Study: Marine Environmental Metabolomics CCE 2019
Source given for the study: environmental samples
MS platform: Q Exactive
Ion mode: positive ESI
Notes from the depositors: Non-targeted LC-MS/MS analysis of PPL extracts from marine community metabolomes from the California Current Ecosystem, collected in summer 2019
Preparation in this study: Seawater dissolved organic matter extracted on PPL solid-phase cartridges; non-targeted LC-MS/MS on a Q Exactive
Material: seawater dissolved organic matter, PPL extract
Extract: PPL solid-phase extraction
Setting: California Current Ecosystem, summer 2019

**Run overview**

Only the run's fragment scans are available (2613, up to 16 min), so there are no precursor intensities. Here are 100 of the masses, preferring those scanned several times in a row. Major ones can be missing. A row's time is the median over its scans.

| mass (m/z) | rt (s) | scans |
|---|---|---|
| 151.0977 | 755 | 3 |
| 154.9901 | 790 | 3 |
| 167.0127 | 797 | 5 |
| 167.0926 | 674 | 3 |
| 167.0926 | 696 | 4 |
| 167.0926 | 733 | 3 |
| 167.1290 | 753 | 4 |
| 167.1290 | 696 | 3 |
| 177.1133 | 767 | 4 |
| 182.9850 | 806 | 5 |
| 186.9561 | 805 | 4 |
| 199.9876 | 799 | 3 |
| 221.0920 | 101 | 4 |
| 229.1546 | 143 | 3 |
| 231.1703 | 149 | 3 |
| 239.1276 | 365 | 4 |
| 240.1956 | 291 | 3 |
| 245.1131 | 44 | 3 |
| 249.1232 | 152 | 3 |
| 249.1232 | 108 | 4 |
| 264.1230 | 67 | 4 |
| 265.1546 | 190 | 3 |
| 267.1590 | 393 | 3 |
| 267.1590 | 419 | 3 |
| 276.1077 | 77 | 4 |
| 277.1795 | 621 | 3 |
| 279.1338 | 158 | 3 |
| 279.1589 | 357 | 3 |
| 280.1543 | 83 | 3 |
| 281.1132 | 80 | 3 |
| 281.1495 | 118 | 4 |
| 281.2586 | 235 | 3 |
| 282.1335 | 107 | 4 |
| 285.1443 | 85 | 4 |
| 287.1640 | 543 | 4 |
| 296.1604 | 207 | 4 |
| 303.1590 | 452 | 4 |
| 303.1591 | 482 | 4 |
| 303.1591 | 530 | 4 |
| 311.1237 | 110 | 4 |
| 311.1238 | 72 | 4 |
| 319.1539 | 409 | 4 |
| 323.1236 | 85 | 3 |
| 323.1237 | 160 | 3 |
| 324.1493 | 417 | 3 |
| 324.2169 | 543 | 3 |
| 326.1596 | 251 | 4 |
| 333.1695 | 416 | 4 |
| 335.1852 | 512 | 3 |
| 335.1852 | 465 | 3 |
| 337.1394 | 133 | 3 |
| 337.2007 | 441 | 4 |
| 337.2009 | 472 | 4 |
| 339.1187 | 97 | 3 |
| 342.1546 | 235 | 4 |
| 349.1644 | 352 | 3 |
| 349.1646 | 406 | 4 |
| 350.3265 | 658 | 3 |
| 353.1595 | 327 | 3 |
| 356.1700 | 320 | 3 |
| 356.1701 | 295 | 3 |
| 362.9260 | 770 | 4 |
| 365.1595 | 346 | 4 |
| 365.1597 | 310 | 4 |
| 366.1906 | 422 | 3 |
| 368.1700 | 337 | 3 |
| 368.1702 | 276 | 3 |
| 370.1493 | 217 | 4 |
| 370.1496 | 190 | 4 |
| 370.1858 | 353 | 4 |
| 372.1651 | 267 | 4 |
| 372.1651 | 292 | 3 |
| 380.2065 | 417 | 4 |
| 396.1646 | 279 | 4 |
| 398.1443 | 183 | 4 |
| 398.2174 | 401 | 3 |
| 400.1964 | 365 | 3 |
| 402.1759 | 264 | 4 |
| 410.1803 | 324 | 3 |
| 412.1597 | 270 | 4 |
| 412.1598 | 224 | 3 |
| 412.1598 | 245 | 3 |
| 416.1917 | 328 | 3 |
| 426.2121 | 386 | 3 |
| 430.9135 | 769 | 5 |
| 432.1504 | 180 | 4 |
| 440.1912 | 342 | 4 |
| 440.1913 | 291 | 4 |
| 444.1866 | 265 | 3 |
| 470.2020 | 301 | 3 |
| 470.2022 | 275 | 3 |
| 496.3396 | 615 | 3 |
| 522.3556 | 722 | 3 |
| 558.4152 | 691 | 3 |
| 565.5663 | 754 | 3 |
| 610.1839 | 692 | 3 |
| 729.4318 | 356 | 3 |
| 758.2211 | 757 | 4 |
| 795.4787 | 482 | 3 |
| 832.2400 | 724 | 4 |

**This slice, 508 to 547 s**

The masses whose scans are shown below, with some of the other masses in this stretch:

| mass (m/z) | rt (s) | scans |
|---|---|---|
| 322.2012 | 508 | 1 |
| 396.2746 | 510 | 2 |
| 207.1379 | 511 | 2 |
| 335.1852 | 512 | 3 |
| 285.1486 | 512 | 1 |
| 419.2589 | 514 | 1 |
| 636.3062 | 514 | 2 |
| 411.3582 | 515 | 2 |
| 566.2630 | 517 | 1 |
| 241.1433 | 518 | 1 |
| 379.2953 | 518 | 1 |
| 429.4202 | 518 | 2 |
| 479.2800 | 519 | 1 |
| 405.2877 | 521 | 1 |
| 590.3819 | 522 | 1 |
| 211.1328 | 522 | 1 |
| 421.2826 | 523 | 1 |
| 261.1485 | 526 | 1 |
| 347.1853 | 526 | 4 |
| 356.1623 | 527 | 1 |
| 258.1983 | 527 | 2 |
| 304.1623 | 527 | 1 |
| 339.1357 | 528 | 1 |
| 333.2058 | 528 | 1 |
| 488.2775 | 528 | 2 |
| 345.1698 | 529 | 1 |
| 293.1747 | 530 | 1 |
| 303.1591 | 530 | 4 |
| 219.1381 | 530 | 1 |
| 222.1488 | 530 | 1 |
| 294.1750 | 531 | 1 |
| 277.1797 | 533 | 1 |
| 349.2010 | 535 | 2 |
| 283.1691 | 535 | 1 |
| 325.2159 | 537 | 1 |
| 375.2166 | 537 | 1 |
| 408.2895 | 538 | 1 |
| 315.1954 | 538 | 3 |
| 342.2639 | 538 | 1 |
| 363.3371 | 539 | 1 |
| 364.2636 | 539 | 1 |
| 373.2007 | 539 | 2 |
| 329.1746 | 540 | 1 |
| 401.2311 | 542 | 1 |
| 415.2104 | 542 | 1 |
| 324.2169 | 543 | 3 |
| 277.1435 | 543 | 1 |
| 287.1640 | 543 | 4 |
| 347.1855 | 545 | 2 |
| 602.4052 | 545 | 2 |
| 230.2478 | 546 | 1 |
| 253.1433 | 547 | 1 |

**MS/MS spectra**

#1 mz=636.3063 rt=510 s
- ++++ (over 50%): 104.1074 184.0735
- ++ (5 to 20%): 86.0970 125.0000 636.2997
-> Small ions: 104.1074 C5H14NO+, 86.0970 C5H12N+. Formula: undetermined. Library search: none.

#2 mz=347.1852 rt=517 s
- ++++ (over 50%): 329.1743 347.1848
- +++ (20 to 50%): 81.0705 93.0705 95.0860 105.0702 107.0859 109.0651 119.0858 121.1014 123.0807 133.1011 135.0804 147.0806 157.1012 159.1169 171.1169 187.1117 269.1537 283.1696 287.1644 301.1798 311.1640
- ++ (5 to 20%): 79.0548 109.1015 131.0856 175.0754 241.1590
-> Ion formula C20H27O5+; adduct and structure open. Estimated probability 1.00.
Peak assignments: 79.0548 C6H7+; 81.0705 C6H9+; 93.0705 C7H9+; 95.0860 C7H11+; 105.0702 C8H9+; 107.0859 C8H11+; 109.0651 C7H9O+; 109.1015 C8H13+; 119.0858 C9H11+; 123.0807 C8H11O+; 131.0856 C10H11+; 135.0804 C9H11O+; 147.0806 C10H11O+; 159.1169 C12H15+ (loss of C8H12O5); 171.1169 C13H15+ (loss of C7H12O5); 175.0754 C11H11O2+ (loss of C9H16O3); 187.1117 C13H15O+ (loss of C7H12O4); 241.1590 C17H21O+ (loss of C3H6O4); 269.1537 C18H21O2+ (loss of C2H6O3); 283.1696 C19H23O2+ (loss of CH2O2 + H2O); 287.1644 C18H23O3+ (loss of C2H4O2); 301.1798 C19H25O3+ (loss of CH2O2); 347.1848 C20H27O5+ (precursor)

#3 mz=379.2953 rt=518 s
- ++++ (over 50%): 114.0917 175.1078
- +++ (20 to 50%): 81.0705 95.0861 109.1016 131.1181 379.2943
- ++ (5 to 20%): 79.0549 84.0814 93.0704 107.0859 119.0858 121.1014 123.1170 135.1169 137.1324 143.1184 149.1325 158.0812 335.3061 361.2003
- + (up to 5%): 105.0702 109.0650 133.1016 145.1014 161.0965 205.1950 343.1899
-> Likely formula C22H38N2O3 ([M+H]+, ion C22H39N2O3+). Estimated probability 0.91.
Peak assignments: 79.0549 C6H7+; 81.0705 C6H9+; 84.0814 C5H10N+; 93.0704 C7H9+; 95.0861 C7H11+; 105.0702 C8H9+; 107.0859 C8H11+; 109.0650 C7H9O+; 109.1016 C8H13+; 114.0917 C6H12NO+; 119.0858 C9H11+; 123.1170 C9H15+; 131.1181 C6H15N2O+; 135.1169 C10H15+; 137.1324 C10H17+; 143.1184 C7H15N2O+; 149.1325 C11H17+; 158.0812 C7H12NO3+; 161.0965 C11H13O+; 175.1078 C7H15N2O3+; 205.1950 C15H25+ (loss of C7H14N2O3); 335.3061 C21H39N2O+ (loss of CO2); 379.2943 C22H39N2O3+ (precursor)

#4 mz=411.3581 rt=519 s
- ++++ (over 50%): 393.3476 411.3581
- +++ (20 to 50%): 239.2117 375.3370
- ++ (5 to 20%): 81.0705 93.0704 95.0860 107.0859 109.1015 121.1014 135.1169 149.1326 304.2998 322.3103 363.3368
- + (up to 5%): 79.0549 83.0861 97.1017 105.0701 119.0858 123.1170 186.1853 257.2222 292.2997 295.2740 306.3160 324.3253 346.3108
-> Ion formula C24H47N2O3+; adduct and structure open. Estimated probability 0.97.
Peak assignments: 79.0549 C6H7+; 81.0705 C6H9+; 83.0861 C6H11+; 93.0704 C7H9+; 95.0860 C7H11+; 97.1017 C7H13+; 105.0701 C8H9+; 107.0859 C8H11+; 109.1015 C8H13+; 119.0858 C9H11+; 123.1170 C9H15+; 135.1169 C10H15+; 149.1326 C11H17+; 186.1853 C11H24NO+; 239.2117 C14H27N2O+ (loss of C10H20O2); 257.2222 C14H29N2O2+ (loss of C10H18O); 292.2997 C20H38N+ (loss of C4H9NO3); 304.2998 C21H38N+ (loss of C3H9NO3); 306.3160 C21H40N+ (loss of C3H7NO3); 322.3103 C21H40NO+ (loss of C3H7NO2); 346.3108 C23H40NO+; 375.3370 C24H43N2O+ (loss of 2 H2O); 393.3476 C24H45N2O2+ (loss of H2O); 411.3581 C24H47N2O3+ (precursor)

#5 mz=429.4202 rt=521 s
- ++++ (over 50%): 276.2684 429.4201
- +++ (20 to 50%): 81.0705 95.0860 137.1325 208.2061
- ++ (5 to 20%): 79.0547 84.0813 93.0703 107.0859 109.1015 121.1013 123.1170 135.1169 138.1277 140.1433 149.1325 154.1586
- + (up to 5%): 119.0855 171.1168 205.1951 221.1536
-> [M+H]+ of C29H52N2; a weak lead is CC(C)=CCNCCCCN(CC=C(C)C)CC1C(C)=CCC2C(C)(C)CCCC12C or something close to it. Estimated probability 0.51.
Candidates for C29H52N2 [M+H]+, with the chance of each: CC(C)=CCNCCCCN(CC=C(C)C)CC1C(C)=CCC2C(C)(C)CCCC12C 19%; CC(C)=CCCC(C)=CCCC(C)=CCNCCCCNCC=C(C)CCC=C(C)C (in silico) 10%; something else 71%
Peak assignments: 79.0547 C6H7+; 81.0705 C6H9+; 84.0813 C5H10N+; 93.0703 C7H9+; 95.0860 C7H11+; 107.0859 C8H11+; 109.1015 C8H13+; 119.0855 C9H11+; 123.1170 C9H15+; 135.1169 C10H15+; 137.1325 C10H17+; 138.1277 C9H16N+; 140.1433 C9H18N+; 149.1325 C11H17+; 154.1586 C10H20N+; 171.1168 C13H15+; 205.1951 C15H25+; 208.2061 C14H26N+; 276.2684 C19H34N+ (loss of C10H19N); 429.4201 C29H53N2+ (precursor)

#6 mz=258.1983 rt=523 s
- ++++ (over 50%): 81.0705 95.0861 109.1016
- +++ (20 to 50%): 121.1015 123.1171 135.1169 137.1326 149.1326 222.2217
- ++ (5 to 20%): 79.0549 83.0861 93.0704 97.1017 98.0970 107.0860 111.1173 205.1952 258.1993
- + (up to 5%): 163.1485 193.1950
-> Mass differences fit HCl to 222.2217. Small ions: 149.1326 C11H17+, 137.1326 C10H17+, 135.1169 C10H15+, 123.1171 C9H15+, 111.1173 C8H15+, 109.1016 C8H13+, 107.0860 C8H11+, 98.0970 C6H12N+, 97.1017 C7H13+, 95.0861 C7H11+, 93.0704 C7H9+, 83.0861 C6H11+, 81.0705 C6H9+, 79.0549 C6H7+. Ranked ion formulas (unconfirmed): C15H29ClN+ 0.09. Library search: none.

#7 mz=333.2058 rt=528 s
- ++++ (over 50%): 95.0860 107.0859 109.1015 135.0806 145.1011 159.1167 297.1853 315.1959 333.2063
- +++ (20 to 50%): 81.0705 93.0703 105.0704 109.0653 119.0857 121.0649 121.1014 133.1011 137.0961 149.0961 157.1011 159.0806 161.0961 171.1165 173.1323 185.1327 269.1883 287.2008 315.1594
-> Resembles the [M+H-2H2O]+ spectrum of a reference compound (CC1CCC2(CO)C(C(=O)O)=CCCC2C1(C)CCC(CO)CCO, m/z 319.2268); the precursor differs by +O -H2. That gives C20H29O4+. Treat the relationship as a lead only.
Peak assignments: 81.0705 C6H9+; 93.0703 C7H9+; 95.0860 C7H11+; 105.0704 C8H9+; 107.0859 C8H11+; 109.0653 C7H9O+; 109.1015 C8H13+; 119.0857 C9H11+; 121.0649 C8H9O+; 135.0806 C9H11O+ (loss of C11H18O3); 137.0961 C9H13O+ (loss of C11H16O3); 149.0961 C10H13O+ (loss of C10H16O3); 159.0806 C11H11O+ (loss of C9H18O3); 159.1167 C12H15+ (loss of C8H14O4); 161.0961 C11H13O+ (loss of C9H16O3); 171.1165 C13H15+ (loss of C7H14O4); 173.1323 C13H17+ (loss of C7H12O4); 185.1327 C14H17+ (loss of C6H12O4); 287.2008 C19H27O2+ (loss of CH2O2); 297.1853 C20H25O2+ (loss of 2 H2O); 315.1959 C20H27O3+ (loss of H2O); 333.2063 C20H29O4+ (precursor)

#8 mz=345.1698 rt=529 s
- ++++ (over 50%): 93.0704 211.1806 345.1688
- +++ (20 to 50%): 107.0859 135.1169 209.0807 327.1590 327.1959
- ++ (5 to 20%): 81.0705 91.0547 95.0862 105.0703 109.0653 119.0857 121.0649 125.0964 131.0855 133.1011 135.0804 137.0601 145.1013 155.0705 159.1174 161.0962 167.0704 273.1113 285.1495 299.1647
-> Ion formula C20H25O5+; adduct and structure open. Estimated probability 1.00.
Peak assignments: 81.0705 C6H9+; 91.0547 C7H7+; 93.0704 C7H9+; 95.0862 C7H11+; 105.0703 C8H9+; 107.0859 C8H11+; 109.0653 C7H9O+; 119.0857 C9H11+; 121.0649 C8H9O+; 125.0964 C8H13O+; 131.0855 C10H11+; 135.0804 C9H11O+; 135.1169 C10H15+; 137.0601 C8H9O2+; 155.0705 C8H11O3+ (loss of C12H14O2); 159.1174 C12H15+ (loss of C8H10O5); 161.0962 C11H13O+ (loss of C9H12O4); 167.0704 C9H11O3+ (loss of C11H14O2); 209.0807 C11H13O4+ (loss of C9H12O); 285.1495 C18H21O3+ (loss of C2H4O2); 299.1647 C19H23O3+ (loss of CH2O2); 327.1590 C20H23O4+ (loss of H2O); 345.1688 C20H25O5+ (precursor)

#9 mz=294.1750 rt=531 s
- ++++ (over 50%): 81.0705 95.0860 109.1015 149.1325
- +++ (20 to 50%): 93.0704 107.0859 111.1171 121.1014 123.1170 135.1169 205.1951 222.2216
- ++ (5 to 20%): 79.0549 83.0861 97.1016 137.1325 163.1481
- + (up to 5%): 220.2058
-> Small ions: 163.1481 C12H19+, 149.1325 C11H17+, 137.1325 C10H17+, 135.1169 C10H15+, 123.1170 C9H15+, 111.1171 C8H15+, 109.1015 C8H13+, 107.0859 C8H11+, 97.1016 C7H13+, 95.0860 C7H11+, 93.0704 C7H9+, 83.0861 C6H11+, 81.0705 C6H9+, 79.0549 C6H7+. Formula: undetermined. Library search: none.

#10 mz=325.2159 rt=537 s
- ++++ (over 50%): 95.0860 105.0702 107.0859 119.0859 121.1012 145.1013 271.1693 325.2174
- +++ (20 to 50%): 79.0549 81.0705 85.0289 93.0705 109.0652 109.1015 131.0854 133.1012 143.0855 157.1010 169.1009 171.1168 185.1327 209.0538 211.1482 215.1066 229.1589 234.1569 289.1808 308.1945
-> Ion formula C22H29O2+; adduct and structure open. Estimated probability 1.00.
Peak assignments: 79.0549 C6H7+; 81.0705 C6H9+; 85.0289 C4H5O2+; 93.0705 C7H9+; 95.0860 C7H11+; 105.0702 C8H9+; 107.0859 C8H11+; 109.0652 C7H9O+; 109.1015 C8H13+; 119.0859 C9H11+; 131.0854 C10H11+ (loss of C12H18O2); 143.0855 C11H11+ (loss of C11H18O2); 169.1009 C13H13+ (loss of C9H16O2); 171.1168 C13H15+ (loss of C9H14O2); 185.1327 C14H17+ (loss of C8H12O2); 211.1482 C16H19+ (loss of C6H10O2); 215.1066 C14H15O2+ (loss of C8H14); 229.1589 C16H21O+ (loss of C6H8O); 271.1693 C18H23O2+ (loss of C4H6); 325.2174 C22H29O2+ (precursor)

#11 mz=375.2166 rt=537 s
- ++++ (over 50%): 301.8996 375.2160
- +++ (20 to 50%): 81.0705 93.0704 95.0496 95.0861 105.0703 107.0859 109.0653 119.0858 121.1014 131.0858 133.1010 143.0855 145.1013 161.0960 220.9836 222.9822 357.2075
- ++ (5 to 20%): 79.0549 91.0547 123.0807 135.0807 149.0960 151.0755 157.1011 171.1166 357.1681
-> Ion formula C22H31O5+; adduct and structure open. A better scan would help confirm this. Estimated probability 0.98.
Peak assignments: 79.0549 C6H7+; 81.0705 C6H9+; 91.0547 C7H7+; 93.0704 C7H9+; 95.0496 C6H7O+; 95.0861 C7H11+; 105.0703 C8H9+; 107.0859 C8H11+; 109.0653 C7H9O+; 119.0858 C9H11+; 123.0807 C8H11O+; 131.0858 C10H11+; 135.0807 C9H11O+; 143.0855 C11H11+; 149.0960 C10H13O+; 151.0755 C9H11O2+; 161.0960 C11H13O+; 171.1166 C13H15+; 357.2075 C22H29O4+ (loss of H2O); 375.2160 C22H31O5+ (precursor)

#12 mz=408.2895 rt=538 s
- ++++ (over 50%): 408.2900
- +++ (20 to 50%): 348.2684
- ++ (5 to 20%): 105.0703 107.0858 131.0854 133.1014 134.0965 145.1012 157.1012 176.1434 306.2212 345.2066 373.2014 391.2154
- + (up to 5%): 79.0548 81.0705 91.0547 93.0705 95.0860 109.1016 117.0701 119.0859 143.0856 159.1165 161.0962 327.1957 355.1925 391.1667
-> Likely formula C27H37NO2 ([M+H]+, ion C27H38NO2+). Estimated probability 0.73.
Peak assignments: 79.0548 C6H7+; 81.0705 C6H9+; 91.0547 C7H7+; 93.0705 C7H9+; 95.0860 C7H11+; 105.0703 C8H9+; 107.0858 C8H11+; 109.1016 C8H13+; 117.0701 C9H9+; 119.0859 C9H11+; 131.0854 C10H11+; 134.0965 C9H12N+; 143.0856 C11H11+; 159.1165 C12H15+; 161.0962 C11H13O+; 176.1434 C12H18N+; 408.2900 C27H38NO2+ (precursor)

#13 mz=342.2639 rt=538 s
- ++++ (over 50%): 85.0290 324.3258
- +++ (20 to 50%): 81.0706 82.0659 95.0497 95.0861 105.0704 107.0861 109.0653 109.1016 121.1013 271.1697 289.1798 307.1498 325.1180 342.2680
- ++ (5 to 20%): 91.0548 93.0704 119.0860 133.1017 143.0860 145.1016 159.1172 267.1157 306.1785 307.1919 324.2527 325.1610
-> Ion formula C19H36NO4+; adduct and structure open. Estimated probability 0.96.
Peak assignments: 81.0706 C6H9+; 82.0659 C5H8N+; 85.0290 C4H5O2+; 91.0548 C7H7+; 93.0704 C7H9+; 95.0497 C6H7O+; 95.0861 C7H11+; 105.0704 C8H9+; 107.0861 C8H11+; 109.0653 C7H9O+; 109.1016 C8H13+; 119.0860 C9H11+; 143.0860 C11H11+; 159.1172 C12H15+; 342.2680 C19H36NO4+ (precursor)

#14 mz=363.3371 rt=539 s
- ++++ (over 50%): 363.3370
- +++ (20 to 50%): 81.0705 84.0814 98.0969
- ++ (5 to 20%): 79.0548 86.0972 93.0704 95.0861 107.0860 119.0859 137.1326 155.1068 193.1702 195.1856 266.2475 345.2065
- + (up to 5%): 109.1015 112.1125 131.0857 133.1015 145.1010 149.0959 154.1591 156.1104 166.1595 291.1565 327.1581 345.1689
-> Ion formula probably C23H43N2O+. Estimated probability 0.59.
Peak assignments: 79.0548 C6H7+; 81.0705 C6H9+; 84.0814 C5H10N+; 86.0972 C5H12N+; 93.0704 C7H9+; 95.0861 C7H11+; 98.0969 C6H12N+; 107.0860 C8H11+; 109.1015 C8H13+; 112.1125 C7H14N+; 119.0859 C9H11+; 131.0857 C10H11+; 137.1326 C10H17+; 149.0959 C10H13O+; 154.1591 C10H20N+; 166.1595 C11H20N+ (loss of C12H23NO); 193.1702 C12H21N2+ (loss of C11H22O); 195.1856 C12H23N2+ (loss of C11H20O); 363.3370 C23H43N2O+ (precursor)

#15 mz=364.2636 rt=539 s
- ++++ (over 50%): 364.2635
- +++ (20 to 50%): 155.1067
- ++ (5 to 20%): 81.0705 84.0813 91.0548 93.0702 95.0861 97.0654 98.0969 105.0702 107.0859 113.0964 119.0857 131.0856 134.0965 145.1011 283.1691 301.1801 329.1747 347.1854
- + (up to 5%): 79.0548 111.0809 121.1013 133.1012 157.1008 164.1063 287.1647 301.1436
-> Small ions: 155.1067 C9H15O2+, 134.0965 C9H12N+, 131.0856 C10H11+, 119.0857 C9H11+, 113.0964 C7H13O+, 111.0809 C7H11O+, 107.0859 C8H11+, 105.0702 C8H9+, 98.0969 C6H12N+, 97.0654 C6H9O+, 95.0861 C7H11+, 93.0702 C7H9+, 91.0548 C7H7+, 84.0813 C5H10N+, 81.0705 C6H9+, 79.0548 C6H7+. Formula: undetermined. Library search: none.

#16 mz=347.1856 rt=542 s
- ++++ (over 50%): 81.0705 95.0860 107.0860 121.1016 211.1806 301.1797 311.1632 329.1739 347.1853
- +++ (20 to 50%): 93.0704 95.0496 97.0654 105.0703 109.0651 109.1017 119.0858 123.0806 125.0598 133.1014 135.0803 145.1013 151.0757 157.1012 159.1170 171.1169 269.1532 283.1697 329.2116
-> Ion formula C20H27O5+; adduct and structure open. Estimated probability 0.98.
Peak assignments: 81.0705 C6H9+; 93.0704 C7H9+; 95.0496 C6H7O+; 95.0860 C7H11+; 97.0654 C6H9O+; 105.0703 C8H9+; 107.0860 C8H11+; 109.0651 C7H9O+; 109.1017 C8H13+; 119.0858 C9H11+; 123.0806 C8H11O+; 125.0598 C7H9O2+; 135.0803 C9H11O+; 151.0757 C9H11O2+ (loss of C11H16O3); 159.1170 C12H15+ (loss of C8H12O5); 171.1169 C13H15+ (loss of C7H12O5); 283.1697 C19H23O2+ (loss of CH2O2 + H2O); 301.1797 C19H25O3+ (loss of CH2O2); 347.1853 C20H27O5+ (precursor)

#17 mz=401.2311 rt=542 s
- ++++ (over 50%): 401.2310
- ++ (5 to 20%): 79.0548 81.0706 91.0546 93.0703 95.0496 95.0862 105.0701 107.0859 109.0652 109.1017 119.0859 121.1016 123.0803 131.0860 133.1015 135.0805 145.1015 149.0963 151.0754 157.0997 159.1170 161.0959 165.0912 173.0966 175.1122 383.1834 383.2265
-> Ion formula C24H33O5+; adduct and structure open. Estimated probability 1.00.
Peak assignments: 79.0548 C6H7+; 81.0706 C6H9+; 91.0546 C7H7+; 93.0703 C7H9+; 95.0496 C6H7O+; 95.0862 C7H11+; 105.0701 C8H9+; 107.0859 C8H11+; 109.0652 C7H9O+; 109.1017 C8H13+; 119.0859 C9H11+; 123.0803 C8H11O+; 131.0860 C10H11+; 135.0805 C9H11O+; 149.0963 C10H13O+; 151.0754 C9H11O2+; 159.1170 C12H15+; 161.0959 C11H13O+; 165.0912 C10H13O2+; 173.0966 C12H13O+; 175.1122 C12H15O+; 401.2310 C24H33O5+ (precursor)

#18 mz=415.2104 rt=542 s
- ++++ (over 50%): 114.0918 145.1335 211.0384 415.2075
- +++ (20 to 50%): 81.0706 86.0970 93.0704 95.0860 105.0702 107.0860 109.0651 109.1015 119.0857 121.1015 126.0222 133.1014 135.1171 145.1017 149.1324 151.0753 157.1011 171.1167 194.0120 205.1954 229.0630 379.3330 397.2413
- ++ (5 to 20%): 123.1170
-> Small ions: 145.1335 C7H17N2O+, 135.1171 C10H15+, 123.1170 C9H15+, 119.0857 C9H11+, 114.0918 C6H12NO+, 109.1015 C8H13+, 109.0651 C7H9O+, 107.0860 C8H11+, 105.0702 C8H9+, 95.0860 C7H11+, 93.0704 C7H9+, 86.0970 C5H12N+, 81.0706 C6H9+. Formula: undetermined. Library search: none.

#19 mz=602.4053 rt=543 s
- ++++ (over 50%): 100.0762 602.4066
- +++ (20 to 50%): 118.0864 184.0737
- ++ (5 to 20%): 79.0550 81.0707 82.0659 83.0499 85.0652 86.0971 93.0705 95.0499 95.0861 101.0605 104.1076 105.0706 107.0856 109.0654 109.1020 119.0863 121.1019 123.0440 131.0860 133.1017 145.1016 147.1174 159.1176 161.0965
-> Ranked ion formulas (unconfirmed): C35H56NO7+ 0.77. Under C35H56NO7+: assigned product ions: 161.0965 C11H13O+, 159.1176 C12H15+, 147.1174 C11H15+, 131.0860 C10H11+, 123.0440 C7H7O2+, 119.0863 C9H11+, 118.0864 C5H12NO2+, 109.1020 C8H13+, 109.0654 C7H9O+, 107.0856 C8H11+, 105.0706 C8H9+, 104.1076 C5H14NO+, 101.0605 C5H9O2+, 100.0762 C5H10NO+, 95.0861 C7H11+, 95.0499 C6H7O+, 93.0705 C7H9+, 86.0971 C5H12N+, 85.0652 C5H9O+, 83.0499 C5H7O+, 82.0659 C5H8N+, 81.0707 C6H9+, 79.0550 C6H7+. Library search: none.

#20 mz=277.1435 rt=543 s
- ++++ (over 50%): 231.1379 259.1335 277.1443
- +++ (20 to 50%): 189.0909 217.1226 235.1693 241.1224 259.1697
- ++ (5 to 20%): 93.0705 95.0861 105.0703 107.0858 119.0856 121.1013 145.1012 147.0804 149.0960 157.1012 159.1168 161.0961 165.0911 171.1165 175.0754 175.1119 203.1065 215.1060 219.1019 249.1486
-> Ion formula C16H21O4+; adduct and structure open. A better scan would help confirm this. Estimated probability 0.98.
Peak assignments: 93.0705 C7H9+ (loss of C9H12O4); 95.0861 C7H11+ (loss of C9H10O4); 105.0703 C8H9+ (loss of C8H12O4); 107.0858 C8H11+ (loss of C8H10O4); 119.0856 C9H11+ (loss of C7H10O4); 147.0804 C10H11O+ (loss of C6H10O3); 149.0960 C10H13O+ (loss of C6H8O3); 159.1168 C12H15+ (loss of C4H6O4); 161.0961 C11H13O+ (loss of C5H8O3); 165.0911 C10H13O2+ (loss of C6H8O2); 171.1165 C13H15+ (loss of C3H6O4); 175.0754 C11H11O2+ (loss of C5H10O2); 175.1119 C12H15O+ (loss of C4H6O3); 189.0909 C12H13O2+ (loss of C4H8O2); 203.1065 C13H15O2+ (loss of C3H6O2); 217.1226 C14H17O2+ (loss of C2H4O2); 219.1019 C13H15O3+ (loss of C3H6O); 231.1379 C15H19O2+ (loss of CH2O2); 241.1224 C16H17O2+ (loss of 2 H2O); 249.1486 C15H21O3+ (loss of CO); 259.1335 C16H19O3+ (loss of H2O); 277.1443 C16H21O4+ (precursor)

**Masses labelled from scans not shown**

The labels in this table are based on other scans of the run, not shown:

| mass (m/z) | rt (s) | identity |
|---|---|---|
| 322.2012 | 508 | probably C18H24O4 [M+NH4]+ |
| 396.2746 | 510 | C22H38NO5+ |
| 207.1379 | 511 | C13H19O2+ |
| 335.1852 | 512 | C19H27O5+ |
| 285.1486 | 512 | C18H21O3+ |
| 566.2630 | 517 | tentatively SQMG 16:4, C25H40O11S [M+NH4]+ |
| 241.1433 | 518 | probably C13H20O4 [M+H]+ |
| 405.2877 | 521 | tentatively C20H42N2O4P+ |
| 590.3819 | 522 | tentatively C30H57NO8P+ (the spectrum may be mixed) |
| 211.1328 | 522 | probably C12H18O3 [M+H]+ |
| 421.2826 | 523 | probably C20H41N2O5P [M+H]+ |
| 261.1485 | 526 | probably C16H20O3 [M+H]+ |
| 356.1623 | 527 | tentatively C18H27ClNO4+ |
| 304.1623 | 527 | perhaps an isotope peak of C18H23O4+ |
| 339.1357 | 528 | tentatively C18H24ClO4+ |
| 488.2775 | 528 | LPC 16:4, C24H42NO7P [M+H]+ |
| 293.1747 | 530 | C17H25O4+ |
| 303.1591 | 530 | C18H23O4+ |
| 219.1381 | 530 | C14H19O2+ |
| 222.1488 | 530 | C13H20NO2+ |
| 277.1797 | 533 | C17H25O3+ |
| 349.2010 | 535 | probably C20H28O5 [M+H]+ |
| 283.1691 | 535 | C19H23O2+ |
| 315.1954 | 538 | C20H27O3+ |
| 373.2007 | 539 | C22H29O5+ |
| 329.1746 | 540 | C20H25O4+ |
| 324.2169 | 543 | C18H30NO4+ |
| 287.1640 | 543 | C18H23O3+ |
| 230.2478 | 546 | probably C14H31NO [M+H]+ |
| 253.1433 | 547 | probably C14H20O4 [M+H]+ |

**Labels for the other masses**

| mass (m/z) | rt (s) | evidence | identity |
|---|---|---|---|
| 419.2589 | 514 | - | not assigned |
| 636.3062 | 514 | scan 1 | not assigned |
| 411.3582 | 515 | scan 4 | C24H47N2O3+ |
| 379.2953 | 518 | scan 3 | probably C22H38N2O3 [M+H]+ |
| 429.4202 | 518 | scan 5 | tentatively CC(C)=CCNCCCCN(CC=C(C)C)CC1C(C)=CCC2C(C)(C)CCCC12C or an isomer, C29H52N2 [M+H]+ |
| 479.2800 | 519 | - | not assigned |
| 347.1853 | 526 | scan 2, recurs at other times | C20H27O5+ (perhaps background, or a peak's tail) |
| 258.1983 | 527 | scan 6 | not assigned |
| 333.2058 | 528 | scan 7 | C20H29O4+ |
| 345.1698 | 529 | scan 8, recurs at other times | C20H25O5+ (perhaps background, or a peak's tail) |
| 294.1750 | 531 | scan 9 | not assigned |
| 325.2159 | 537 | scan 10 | C22H29O2+ |
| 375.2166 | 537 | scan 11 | probably C22H31O5+ |
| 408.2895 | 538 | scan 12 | probably C27H37NO2 [M+H]+ |
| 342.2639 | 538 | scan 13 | C19H36NO4+ |
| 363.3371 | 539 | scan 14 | tentatively C23H43N2O+ |
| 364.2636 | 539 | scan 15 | not assigned |
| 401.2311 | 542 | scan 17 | C24H33O5+ |
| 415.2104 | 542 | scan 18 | not assigned |
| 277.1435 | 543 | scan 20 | probably C16H21O4+ |
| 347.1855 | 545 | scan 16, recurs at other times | C20H27O5+ (perhaps background, or a peak's tail) |
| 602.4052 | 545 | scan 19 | not assigned |